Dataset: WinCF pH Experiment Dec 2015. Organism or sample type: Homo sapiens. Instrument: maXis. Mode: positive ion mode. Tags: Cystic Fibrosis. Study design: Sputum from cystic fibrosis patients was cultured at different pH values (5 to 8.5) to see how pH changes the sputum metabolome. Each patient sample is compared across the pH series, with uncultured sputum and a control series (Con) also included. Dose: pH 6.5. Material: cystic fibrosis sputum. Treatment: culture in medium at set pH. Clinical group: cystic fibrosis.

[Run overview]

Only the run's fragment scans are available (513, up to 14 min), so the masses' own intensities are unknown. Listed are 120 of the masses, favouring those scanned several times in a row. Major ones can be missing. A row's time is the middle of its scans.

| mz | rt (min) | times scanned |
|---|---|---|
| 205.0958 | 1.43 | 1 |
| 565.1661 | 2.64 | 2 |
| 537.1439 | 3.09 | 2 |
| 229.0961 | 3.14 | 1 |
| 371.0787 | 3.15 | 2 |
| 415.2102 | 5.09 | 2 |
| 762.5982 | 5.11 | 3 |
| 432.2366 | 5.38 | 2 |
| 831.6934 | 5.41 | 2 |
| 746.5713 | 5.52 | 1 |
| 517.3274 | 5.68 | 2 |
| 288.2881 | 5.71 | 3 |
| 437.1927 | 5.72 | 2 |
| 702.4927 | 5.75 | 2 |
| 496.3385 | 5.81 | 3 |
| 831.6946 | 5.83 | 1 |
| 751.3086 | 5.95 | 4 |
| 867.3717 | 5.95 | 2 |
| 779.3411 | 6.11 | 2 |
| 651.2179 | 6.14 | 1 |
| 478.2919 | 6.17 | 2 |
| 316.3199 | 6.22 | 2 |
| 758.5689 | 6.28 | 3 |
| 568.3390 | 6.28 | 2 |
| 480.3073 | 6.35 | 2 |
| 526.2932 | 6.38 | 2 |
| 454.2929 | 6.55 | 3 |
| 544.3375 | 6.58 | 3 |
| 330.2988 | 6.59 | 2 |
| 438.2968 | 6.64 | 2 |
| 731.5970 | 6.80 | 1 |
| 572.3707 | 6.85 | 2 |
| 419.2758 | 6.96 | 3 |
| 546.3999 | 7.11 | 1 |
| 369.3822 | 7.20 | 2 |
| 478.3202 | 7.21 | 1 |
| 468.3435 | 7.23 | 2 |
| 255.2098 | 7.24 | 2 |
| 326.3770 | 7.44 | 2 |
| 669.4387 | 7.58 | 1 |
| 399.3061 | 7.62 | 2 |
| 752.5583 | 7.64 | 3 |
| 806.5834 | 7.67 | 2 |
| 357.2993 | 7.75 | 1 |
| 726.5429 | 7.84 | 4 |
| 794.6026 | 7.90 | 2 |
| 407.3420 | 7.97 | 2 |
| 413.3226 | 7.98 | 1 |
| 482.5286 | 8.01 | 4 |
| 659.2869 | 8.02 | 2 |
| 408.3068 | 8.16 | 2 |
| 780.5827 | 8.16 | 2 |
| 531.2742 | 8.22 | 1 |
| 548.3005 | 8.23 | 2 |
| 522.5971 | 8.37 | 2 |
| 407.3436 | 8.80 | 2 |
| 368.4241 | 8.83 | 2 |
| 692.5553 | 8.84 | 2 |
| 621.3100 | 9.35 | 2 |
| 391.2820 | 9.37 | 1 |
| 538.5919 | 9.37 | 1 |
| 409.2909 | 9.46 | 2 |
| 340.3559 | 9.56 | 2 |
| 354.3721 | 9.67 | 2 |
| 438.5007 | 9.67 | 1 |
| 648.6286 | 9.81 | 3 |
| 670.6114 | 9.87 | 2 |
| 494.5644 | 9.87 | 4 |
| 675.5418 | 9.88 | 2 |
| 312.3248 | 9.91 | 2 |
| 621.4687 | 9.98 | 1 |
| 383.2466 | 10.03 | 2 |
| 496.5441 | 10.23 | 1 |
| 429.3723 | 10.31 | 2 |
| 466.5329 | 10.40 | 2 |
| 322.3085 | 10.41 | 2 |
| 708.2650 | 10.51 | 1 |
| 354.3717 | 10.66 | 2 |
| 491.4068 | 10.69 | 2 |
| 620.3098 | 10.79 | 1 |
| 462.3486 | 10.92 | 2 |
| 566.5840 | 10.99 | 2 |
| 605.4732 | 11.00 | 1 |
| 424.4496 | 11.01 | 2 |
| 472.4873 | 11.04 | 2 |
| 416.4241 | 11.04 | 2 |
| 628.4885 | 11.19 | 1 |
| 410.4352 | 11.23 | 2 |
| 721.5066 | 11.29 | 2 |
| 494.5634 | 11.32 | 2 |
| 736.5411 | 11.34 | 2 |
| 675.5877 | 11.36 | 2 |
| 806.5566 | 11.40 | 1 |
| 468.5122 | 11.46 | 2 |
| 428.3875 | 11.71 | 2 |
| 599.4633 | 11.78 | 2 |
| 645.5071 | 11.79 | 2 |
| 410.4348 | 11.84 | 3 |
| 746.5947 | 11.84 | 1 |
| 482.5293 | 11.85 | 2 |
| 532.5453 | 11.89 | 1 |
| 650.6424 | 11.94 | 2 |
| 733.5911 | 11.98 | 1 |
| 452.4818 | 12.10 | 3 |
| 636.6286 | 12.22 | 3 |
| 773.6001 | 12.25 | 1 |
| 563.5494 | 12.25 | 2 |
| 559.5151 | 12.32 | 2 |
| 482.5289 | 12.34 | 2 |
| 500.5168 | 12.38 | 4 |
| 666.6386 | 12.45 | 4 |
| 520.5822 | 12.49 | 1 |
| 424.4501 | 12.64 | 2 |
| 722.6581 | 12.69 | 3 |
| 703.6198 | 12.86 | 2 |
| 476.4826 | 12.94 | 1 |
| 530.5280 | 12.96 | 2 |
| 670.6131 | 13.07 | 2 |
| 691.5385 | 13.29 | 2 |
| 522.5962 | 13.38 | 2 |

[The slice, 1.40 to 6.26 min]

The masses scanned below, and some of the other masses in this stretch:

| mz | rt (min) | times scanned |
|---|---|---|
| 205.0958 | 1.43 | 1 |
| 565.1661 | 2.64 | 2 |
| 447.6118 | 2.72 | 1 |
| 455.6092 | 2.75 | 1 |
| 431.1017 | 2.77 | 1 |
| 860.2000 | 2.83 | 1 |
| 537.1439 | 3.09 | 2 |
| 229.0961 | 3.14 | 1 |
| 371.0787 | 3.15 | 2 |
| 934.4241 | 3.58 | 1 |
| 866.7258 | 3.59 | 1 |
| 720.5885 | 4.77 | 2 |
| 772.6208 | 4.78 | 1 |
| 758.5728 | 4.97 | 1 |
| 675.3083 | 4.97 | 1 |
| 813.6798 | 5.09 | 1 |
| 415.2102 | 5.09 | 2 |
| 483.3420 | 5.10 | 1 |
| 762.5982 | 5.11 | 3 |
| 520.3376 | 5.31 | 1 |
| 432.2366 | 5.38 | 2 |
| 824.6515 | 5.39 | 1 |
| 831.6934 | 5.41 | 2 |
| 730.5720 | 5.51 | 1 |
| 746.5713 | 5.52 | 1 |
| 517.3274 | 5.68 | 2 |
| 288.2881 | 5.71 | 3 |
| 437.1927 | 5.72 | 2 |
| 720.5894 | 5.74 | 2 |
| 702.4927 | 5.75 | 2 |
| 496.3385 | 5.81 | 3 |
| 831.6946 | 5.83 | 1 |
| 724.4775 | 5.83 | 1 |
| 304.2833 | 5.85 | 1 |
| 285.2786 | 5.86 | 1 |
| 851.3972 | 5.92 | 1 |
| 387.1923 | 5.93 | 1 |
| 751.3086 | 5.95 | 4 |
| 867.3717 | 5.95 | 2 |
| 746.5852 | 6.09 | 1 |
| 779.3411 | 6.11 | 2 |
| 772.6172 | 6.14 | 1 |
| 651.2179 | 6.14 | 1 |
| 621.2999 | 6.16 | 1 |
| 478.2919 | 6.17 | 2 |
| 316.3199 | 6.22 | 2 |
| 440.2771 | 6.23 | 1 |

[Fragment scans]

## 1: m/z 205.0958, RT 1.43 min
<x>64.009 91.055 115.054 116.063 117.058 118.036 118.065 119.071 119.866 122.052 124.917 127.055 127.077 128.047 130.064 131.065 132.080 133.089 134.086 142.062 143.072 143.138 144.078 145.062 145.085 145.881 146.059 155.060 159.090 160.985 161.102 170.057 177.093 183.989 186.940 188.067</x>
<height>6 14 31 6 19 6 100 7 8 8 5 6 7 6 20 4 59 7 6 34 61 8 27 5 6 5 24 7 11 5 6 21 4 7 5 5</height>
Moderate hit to Tryptophan, NC(Cc1c[nH]c2ccccc12)C(=O)O; C11H12N2O2 as [M+H]+. The formula is firmer than the structure.
Fragment ions: 155.060 C10H7N2+; 146.059 C9H8NO+ (loss of C2H5NO); 143.072 C10H9N+•; 132.080 C9H10N+ (loss of C2H3NO2); 130.064 C9H8N+ (loss of C2H5NO2); 127.055 C10H7+ (loss of CH6N2O2); 118.065 C8H8N+ (loss of C3H5NO2); 117.058 C8H7N+•; 115.054 C9H7+ (loss of C2H6N2O2); 91.055 C7H7+ (loss of C4H6N2O2)

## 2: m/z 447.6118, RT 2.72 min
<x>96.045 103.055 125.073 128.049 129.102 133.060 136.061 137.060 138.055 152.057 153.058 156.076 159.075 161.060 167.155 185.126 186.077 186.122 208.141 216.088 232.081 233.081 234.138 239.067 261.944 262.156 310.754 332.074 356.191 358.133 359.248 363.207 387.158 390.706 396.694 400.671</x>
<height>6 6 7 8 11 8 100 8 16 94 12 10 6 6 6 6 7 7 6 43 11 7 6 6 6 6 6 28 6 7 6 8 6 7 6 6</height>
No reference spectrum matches. No confident formula. Low-mass fragments fit 167.155 C10H19N2+, 137.060 C8H9O2+, 128.049 C9H6N+.

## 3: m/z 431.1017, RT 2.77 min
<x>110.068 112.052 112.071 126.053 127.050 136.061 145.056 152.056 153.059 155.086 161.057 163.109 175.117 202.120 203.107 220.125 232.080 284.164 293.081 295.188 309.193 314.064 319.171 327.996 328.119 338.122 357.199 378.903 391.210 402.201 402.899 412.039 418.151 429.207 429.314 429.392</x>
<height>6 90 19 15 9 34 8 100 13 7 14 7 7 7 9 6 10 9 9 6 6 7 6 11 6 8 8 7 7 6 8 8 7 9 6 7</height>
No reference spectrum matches. No confident formula. Low-mass fragments fit 155.086 C12H11+, 127.050 C5H7N2O2+.

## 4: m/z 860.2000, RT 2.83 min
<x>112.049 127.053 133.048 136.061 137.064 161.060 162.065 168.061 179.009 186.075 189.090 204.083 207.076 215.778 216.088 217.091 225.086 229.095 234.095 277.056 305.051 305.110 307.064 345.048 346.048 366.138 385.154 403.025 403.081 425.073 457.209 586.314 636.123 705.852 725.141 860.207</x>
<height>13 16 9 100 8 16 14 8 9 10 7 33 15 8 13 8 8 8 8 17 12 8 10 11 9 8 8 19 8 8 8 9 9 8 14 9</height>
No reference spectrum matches. No confident formula. Low-mass fragments fit 127.053 C10H7+, 112.049 C4H6N3O+.

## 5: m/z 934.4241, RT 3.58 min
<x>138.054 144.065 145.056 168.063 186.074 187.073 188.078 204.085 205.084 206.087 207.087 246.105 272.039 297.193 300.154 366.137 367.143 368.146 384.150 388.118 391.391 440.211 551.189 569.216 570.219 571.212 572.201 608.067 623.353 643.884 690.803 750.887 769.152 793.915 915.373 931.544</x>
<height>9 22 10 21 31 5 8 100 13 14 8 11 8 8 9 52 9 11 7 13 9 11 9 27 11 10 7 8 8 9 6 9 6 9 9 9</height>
Ion formula probably C43H68NO21+.
Fragment ions: 608.067 C21H22NO20+; 572.201 C18H38NO19+; 571.212 C22H37NO16+•; 440.211 C18H34NO11+; 391.391 C27H51O+; 388.118 C23H18NO5+; 384.150 C14H26NO11+; 366.137 C14H24NO10+; 272.039 C10H10NO8+; 246.105 C18H14O+•; 205.084 C12H13O3+; 204.085 C8H14NO5+; 144.065 C6H10NO3+; 138.054 C7H8NO2+

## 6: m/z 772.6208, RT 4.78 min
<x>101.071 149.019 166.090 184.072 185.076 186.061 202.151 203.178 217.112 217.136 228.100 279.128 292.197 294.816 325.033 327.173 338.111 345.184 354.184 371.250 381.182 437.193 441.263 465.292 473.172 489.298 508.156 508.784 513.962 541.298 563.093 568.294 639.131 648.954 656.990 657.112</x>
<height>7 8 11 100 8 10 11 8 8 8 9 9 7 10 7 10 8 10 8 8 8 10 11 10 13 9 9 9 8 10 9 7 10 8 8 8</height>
Lipid: PC O-36:2 (C44H86NO7P, [M+H]+).
Fragment ions: 489.298 C25H46O7P+; 228.100 C14H14NO2+; 203.178 C15H23+

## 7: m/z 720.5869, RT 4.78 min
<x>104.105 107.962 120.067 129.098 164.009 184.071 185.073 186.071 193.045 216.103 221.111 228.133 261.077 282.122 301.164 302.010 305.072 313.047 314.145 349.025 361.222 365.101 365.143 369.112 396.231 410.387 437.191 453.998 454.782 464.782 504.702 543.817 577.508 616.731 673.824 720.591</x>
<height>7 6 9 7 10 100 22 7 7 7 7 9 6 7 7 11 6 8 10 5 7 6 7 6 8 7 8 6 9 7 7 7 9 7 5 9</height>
Level 3: PC O-32:0 | C40H82NO7P | [M+H]+. Sum composition; the individual chains are not resolved.
Fragment ions: 720.591 precursor; 228.133 C8H23NO4P+; 104.105 C5H14NO+

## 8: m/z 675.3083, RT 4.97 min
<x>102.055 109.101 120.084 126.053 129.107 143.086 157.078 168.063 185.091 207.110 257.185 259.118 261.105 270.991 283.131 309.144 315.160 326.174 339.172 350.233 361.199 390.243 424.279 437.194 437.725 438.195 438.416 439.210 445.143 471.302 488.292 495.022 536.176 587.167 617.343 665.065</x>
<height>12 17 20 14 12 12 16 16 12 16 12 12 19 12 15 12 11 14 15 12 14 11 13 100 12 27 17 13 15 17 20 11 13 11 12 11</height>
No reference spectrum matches. No confident formula. Low-mass fragments fit 143.086 C11H11+, 109.101 C8H13+, 102.055 C4H8NO2+.

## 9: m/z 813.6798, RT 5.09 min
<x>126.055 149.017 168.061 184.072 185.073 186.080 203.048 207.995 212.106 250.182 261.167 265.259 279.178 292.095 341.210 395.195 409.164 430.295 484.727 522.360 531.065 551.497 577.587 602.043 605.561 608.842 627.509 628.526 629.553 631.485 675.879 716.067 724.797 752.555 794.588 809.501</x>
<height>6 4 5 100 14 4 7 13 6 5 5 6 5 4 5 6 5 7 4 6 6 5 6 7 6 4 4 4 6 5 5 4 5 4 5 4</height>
Level 3: SM 42:2;O2 | C47H93N2O6P | [M+H]+.
Fragment ions: 627.509 C37H72O5P+ (loss of C10H22N2O); 577.587 C39H77O2+; 212.106 C14H14NO+; 126.055 C6H8NO2+

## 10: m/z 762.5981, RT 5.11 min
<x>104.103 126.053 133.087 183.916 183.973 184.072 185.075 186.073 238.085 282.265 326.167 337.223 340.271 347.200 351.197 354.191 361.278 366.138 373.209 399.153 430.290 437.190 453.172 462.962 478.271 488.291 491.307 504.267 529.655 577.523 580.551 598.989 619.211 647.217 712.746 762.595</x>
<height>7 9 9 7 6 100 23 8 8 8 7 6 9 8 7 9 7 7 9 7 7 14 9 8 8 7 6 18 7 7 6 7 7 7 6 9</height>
Fragments are those of a phosphatidylcholine. Mass fits PC 34:0, C42H84NO8P, as [M+H]+. Only the total of carbons and double bonds is known.
Fragment ions: 762.595 precursor; 430.290 C19H45NO7P+; 126.053 C6H8NO2+

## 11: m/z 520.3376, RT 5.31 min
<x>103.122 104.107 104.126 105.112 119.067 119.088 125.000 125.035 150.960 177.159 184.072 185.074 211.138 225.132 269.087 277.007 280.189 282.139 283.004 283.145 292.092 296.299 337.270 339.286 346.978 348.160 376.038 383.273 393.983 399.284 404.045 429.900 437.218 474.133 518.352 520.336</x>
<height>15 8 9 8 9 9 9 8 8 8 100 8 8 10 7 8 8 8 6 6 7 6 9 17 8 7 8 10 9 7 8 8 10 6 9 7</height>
Lipid: LPC 18:2 (C26H50NO7P, [M+H]+).
Fragment ions: 520.336 precursor; 399.284 C19H44O6P+ (loss of C7H7NO); 339.286 C21H39O3+ (loss of C5H12NO4P); 292.092 C11H19NO6P+; 283.145 C15H24O3P+; 280.189 C16H26NO3+; 125.035 C3H10O3P+; 125.000 C2H6O4P+; 104.107 C5H14NO+

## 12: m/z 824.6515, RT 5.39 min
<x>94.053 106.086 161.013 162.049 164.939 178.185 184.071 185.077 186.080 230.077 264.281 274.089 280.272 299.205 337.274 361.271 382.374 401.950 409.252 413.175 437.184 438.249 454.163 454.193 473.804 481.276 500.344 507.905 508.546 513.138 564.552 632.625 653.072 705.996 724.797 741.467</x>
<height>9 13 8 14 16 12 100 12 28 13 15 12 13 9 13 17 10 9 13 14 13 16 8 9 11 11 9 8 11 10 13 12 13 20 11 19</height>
ether phosphatidylcholine; PC O-40:4; C48H90NO7P; [M+H]+.
Fragment ions: 564.552 C40H70N+; 508.546 C34H70NO+; 361.271 C23H37O3+; 230.077 C6H17NO6P+; 106.086 C4H12NO2+

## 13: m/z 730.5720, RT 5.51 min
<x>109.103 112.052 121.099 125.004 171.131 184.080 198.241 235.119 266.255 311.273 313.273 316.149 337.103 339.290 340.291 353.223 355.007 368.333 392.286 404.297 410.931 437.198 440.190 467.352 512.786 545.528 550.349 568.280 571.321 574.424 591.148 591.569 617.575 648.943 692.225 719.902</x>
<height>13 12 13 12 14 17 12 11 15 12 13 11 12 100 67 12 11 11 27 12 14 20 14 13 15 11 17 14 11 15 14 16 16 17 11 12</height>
C41H81NO7P+; most likely C41H77O7P as [M+NH4]+. No structure assigned.

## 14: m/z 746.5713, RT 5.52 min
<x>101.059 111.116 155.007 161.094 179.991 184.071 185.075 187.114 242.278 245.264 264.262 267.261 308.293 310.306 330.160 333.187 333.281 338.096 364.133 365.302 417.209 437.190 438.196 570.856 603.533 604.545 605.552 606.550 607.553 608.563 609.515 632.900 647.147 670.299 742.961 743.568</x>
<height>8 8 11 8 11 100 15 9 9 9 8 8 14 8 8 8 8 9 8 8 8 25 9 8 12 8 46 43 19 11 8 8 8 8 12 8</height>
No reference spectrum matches. No confident formula. Mass differences fit C2H8NO4P to 605.552. Low-mass fragments fit 111.116 C8H15+.

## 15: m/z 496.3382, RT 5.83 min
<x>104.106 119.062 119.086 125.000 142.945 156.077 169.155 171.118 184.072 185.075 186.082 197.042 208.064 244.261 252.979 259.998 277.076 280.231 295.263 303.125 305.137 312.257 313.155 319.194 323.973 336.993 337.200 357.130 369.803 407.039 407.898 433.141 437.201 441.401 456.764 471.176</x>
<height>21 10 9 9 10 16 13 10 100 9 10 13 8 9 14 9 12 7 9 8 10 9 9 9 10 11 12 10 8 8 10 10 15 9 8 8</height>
Level 3: LPC 16:0 | C24H50NO7P | [M+H]+.
Fragment ions: 295.263 C19H35O2+; 244.261 C15H34NO+; 156.077 C4H15NO3P+; 125.000 C2H6O4P+; 119.086 C9H11+; 104.106 C5H14NO+

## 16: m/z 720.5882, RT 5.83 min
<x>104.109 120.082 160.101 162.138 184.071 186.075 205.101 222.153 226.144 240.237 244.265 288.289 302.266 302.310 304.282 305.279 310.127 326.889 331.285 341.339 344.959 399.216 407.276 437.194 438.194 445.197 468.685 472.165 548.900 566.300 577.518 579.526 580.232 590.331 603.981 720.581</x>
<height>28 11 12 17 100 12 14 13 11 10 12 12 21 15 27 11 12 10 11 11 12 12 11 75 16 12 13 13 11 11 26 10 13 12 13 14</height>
[M+H]+ of PC O-32:0, C40H82NO7P (rule-based lipid annotation). Only the total of carbons and double bonds is known.
Fragment ions: 720.581 precursor; 577.518 C37H69O4+; 341.339 C22H45O2+; 331.285 C19H39O4+; 304.282 C17H38NO3+; 288.289 C17H38NO2+; 226.144 C12H20NO3+; 205.101 C16H13+

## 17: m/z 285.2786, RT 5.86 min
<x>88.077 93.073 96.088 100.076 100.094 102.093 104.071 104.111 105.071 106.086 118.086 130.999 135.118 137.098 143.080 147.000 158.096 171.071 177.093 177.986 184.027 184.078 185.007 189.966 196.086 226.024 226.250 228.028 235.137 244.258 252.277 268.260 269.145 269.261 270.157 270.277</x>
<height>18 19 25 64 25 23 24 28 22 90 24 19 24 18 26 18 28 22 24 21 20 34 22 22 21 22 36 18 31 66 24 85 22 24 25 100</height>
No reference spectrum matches. No confident formula.

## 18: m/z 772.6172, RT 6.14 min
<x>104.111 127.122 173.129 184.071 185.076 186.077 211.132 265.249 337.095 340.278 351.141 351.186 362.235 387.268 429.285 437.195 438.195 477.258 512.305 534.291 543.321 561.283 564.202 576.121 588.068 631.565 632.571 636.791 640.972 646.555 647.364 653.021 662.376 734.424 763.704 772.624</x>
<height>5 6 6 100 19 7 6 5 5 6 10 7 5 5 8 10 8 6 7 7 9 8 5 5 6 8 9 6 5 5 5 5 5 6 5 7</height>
[M+H]+ of PC O-36:2, C44H86NO7P (rule-based lipid annotation). Only the total of carbons and double bonds is known.
Fragment ions: 772.624 precursor; 632.571 C37H79NO4P+ (loss of C7H8O3); 631.565 C41H75O4+; 387.268 C28H35O+; 211.132 C12H19O3+

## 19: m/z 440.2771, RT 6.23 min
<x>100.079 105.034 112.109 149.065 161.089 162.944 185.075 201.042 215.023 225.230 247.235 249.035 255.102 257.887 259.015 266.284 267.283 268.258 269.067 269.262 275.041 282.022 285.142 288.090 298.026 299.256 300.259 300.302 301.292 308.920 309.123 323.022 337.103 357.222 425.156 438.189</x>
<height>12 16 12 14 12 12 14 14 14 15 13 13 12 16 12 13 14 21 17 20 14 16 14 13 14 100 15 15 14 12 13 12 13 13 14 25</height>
Fragments are those of a lysophosphatidylethanolamine. Mass fits LPE 15:0, C20H42NO7P, as [M+H]+.
Fragment ions: 299.256 C18H35O3+ (loss of C2H8NO4P); 266.284 C18H36N+ (loss of C2H7O7P)

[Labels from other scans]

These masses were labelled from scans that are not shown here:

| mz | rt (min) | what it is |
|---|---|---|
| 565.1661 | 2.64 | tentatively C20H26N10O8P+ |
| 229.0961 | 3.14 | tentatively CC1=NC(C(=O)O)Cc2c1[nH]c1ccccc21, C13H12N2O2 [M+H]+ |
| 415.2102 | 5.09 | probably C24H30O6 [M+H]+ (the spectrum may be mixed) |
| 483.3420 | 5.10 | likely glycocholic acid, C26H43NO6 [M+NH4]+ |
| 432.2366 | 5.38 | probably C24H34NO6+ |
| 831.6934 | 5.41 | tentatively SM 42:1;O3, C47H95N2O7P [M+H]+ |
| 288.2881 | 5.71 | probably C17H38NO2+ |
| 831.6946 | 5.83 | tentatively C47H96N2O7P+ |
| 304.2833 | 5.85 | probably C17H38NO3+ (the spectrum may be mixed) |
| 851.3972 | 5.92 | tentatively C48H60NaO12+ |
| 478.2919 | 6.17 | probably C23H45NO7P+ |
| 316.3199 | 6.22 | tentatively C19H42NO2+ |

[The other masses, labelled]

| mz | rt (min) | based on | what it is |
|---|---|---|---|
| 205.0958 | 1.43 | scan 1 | tentatively Tryptophan or an isomer, C11H12N2O2 [M+H]+ |
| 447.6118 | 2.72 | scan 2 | unassigned |
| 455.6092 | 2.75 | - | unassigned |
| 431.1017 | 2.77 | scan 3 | unassigned |
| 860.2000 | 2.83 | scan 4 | unassigned |
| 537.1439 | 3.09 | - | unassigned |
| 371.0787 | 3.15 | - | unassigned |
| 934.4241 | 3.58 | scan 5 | tentatively C43H68NO21+ |
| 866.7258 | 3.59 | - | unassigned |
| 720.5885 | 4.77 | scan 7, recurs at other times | PC O-32:0, C40H82NO7P [M+H]+ (perhaps background, or a peak's tail) |
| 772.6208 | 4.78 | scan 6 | PC O-36:2, C44H86NO7P [M+H]+ |
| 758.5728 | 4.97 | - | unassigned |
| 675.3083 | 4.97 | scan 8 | unassigned |
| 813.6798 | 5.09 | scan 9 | SM 42:2;O2, C47H93N2O6P [M+H]+ |
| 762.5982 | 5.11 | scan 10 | PC 34:0, C42H84NO8P [M+H]+ |
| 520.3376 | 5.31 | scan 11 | LPC 18:2, C26H50NO7P [M+H]+ |
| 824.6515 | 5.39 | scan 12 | PC O-40:4, C48H90NO7P [M+H]+ |
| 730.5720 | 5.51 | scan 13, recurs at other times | probably C41H77O7P [M+NH4]+ (perhaps background, or a peak's tail) |
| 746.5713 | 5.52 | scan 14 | unassigned |
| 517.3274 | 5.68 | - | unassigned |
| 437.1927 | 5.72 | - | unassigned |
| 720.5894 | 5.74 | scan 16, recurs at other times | PC O-32:0, C40H82NO7P [M+H]+ (perhaps background, or a peak's tail) |
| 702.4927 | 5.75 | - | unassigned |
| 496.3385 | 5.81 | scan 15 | LPC 16:0, C24H50NO7P [M+H]+ |
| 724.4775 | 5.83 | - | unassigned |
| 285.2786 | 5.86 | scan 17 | unassigned |
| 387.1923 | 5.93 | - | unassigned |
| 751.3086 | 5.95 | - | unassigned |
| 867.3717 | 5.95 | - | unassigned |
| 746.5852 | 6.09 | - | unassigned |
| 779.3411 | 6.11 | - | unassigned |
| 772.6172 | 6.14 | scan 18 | PC O-36:2, C44H86NO7P [M+H]+ |
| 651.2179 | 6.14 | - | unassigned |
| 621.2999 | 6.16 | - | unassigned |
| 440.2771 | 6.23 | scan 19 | LPE 15:0, C20H42NO7P [M+H]+ |